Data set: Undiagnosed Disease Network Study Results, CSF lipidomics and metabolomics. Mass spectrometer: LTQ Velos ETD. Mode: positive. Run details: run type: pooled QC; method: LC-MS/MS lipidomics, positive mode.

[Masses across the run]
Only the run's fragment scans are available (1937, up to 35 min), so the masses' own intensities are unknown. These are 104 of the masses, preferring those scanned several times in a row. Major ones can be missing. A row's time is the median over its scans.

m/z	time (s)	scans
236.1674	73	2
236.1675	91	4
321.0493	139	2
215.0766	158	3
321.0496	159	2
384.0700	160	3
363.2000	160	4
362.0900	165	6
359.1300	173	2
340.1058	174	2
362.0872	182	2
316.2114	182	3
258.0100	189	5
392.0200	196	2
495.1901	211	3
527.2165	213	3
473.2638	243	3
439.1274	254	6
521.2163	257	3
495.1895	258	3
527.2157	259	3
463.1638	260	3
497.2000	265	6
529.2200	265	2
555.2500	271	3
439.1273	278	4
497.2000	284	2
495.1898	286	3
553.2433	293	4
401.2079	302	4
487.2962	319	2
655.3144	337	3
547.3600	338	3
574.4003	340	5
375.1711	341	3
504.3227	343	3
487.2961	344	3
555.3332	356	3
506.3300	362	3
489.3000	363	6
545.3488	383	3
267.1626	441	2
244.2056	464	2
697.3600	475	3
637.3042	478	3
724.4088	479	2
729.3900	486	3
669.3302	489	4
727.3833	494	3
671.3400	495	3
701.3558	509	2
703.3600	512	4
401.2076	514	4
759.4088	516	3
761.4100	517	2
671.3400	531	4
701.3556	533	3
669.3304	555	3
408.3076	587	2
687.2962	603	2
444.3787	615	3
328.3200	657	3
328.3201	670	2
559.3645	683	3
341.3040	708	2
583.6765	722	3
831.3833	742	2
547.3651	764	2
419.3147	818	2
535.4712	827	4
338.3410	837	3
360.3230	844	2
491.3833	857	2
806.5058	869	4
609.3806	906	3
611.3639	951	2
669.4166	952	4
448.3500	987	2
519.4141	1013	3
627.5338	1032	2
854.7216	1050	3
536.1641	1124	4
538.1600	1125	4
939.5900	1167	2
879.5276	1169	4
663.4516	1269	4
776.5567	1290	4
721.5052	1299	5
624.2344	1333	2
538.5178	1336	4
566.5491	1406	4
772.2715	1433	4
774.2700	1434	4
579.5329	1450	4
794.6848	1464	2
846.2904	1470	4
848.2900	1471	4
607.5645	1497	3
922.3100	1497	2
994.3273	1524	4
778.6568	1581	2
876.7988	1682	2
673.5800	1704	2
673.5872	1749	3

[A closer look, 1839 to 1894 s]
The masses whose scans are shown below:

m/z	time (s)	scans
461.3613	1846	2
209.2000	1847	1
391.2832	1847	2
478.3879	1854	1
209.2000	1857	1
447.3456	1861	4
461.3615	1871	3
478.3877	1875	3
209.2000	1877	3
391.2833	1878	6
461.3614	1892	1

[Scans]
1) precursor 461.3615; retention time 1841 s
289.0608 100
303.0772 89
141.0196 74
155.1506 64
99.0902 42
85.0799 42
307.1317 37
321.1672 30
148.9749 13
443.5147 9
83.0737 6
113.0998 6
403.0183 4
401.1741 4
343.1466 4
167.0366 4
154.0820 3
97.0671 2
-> Tentative composition C29H49O4+. Another ion of the same compound would help confirm this. Much of the strong signal is not assigned to this ion.

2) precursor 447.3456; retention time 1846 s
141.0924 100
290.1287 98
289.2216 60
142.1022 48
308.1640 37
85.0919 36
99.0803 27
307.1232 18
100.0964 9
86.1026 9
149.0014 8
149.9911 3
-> Tentative composition C28H47O4+. A better scan would help confirm this. Much of the strong signal is not assigned to this ion.

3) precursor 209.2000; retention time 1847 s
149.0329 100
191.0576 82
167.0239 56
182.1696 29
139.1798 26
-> Likely siloxane background ion. A better scan would help confirm this. (p = 0.79)

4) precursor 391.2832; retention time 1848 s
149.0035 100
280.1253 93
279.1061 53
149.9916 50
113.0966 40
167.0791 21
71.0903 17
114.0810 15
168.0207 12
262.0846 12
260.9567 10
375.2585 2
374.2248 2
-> Tentative composition C24H39O4+. Much of the strong signal is not assigned to this ion.

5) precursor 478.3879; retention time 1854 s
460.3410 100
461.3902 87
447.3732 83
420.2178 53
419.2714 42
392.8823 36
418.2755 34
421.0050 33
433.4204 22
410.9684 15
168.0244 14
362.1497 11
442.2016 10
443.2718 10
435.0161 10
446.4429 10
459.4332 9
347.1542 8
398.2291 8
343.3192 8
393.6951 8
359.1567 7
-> Tentative composition C29H52NO4+. Much of the strong signal is not assigned to this ion.

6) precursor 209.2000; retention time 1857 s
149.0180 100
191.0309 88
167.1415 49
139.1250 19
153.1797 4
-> Likely siloxane background ion. A better scan would help confirm this. (p = 0.93)

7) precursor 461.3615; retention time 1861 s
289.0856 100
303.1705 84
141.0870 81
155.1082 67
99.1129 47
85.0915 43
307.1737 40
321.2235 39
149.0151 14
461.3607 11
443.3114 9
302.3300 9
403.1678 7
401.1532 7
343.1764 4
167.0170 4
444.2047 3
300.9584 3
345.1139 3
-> Tentative composition C29H49O4+. Another ion of the same compound would help confirm this. Much of the strong signal is not assigned to this ion.

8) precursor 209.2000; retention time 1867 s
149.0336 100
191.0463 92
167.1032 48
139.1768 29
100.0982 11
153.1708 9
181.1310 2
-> Likely siloxane background ion. A better scan would help confirm this. (p = 0.93)

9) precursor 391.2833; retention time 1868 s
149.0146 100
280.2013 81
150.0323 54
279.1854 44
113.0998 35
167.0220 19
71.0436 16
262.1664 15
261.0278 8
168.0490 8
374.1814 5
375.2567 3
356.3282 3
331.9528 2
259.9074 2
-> Tentative composition C24H39O4+. A better scan would help confirm this. Much of the strong signal is not assigned to this ion.

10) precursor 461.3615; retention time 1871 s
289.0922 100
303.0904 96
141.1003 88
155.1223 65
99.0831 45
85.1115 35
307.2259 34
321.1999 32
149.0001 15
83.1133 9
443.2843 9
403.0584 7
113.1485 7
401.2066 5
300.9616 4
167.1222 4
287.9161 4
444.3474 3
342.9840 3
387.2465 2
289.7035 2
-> Tentative composition C29H49O4+. Another ion of the same compound would help confirm this. Much of the strong signal is not assigned to this ion.

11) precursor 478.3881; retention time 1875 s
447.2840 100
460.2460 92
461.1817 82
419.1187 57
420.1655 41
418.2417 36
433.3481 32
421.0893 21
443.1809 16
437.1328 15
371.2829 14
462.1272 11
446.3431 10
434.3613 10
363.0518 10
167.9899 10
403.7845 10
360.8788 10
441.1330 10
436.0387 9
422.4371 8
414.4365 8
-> Tentative composition C29H52NO4+. Much of the strong signal is not assigned to this ion.

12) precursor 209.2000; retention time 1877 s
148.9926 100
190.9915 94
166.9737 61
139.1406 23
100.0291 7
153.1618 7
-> Likely siloxane background ion. A better scan would help confirm this. (p = 0.92)

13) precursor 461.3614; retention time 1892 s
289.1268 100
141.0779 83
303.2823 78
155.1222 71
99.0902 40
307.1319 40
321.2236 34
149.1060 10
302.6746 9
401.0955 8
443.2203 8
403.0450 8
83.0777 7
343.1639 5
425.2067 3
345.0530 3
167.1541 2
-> Tentative composition C29H49O4+. Another ion of the same compound would help confirm this. Much of the strong signal is not assigned to this ion.

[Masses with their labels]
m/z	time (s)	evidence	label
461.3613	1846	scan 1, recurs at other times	tentatively C29H49O4+ (the spectrum may be mixed) (perhaps background, or a peak's tail)
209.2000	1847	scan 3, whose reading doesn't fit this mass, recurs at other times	unknown (perhaps background, or a peak's tail)
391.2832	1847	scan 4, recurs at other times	tentatively C24H39O4+ (the spectrum may be mixed) (perhaps background, or a peak's tail)
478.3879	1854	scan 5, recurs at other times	tentatively C29H52NO4+ (the spectrum may be mixed) (perhaps background, or a peak's tail)
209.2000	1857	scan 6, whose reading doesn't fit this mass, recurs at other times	unknown (perhaps background, or a peak's tail)
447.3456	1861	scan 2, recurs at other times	tentatively C28H47O4+ (the spectrum may be mixed) (perhaps background, or a peak's tail)
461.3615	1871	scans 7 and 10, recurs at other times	tentatively C29H49O4+ (the spectrum may be mixed) (perhaps background, or a peak's tail)
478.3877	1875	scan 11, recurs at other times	tentatively C29H52NO4+ (the spectrum may be mixed) (perhaps background, or a peak's tail)
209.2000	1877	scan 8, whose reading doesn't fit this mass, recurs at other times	unknown (perhaps background, or a peak's tail)
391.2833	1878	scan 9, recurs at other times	tentatively C24H39O4+ (the spectrum may be mixed) (perhaps background, or a peak's tail)
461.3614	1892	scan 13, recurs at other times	tentatively C29H49O4+ (the spectrum may be mixed) (perhaps background, or a peak's tail)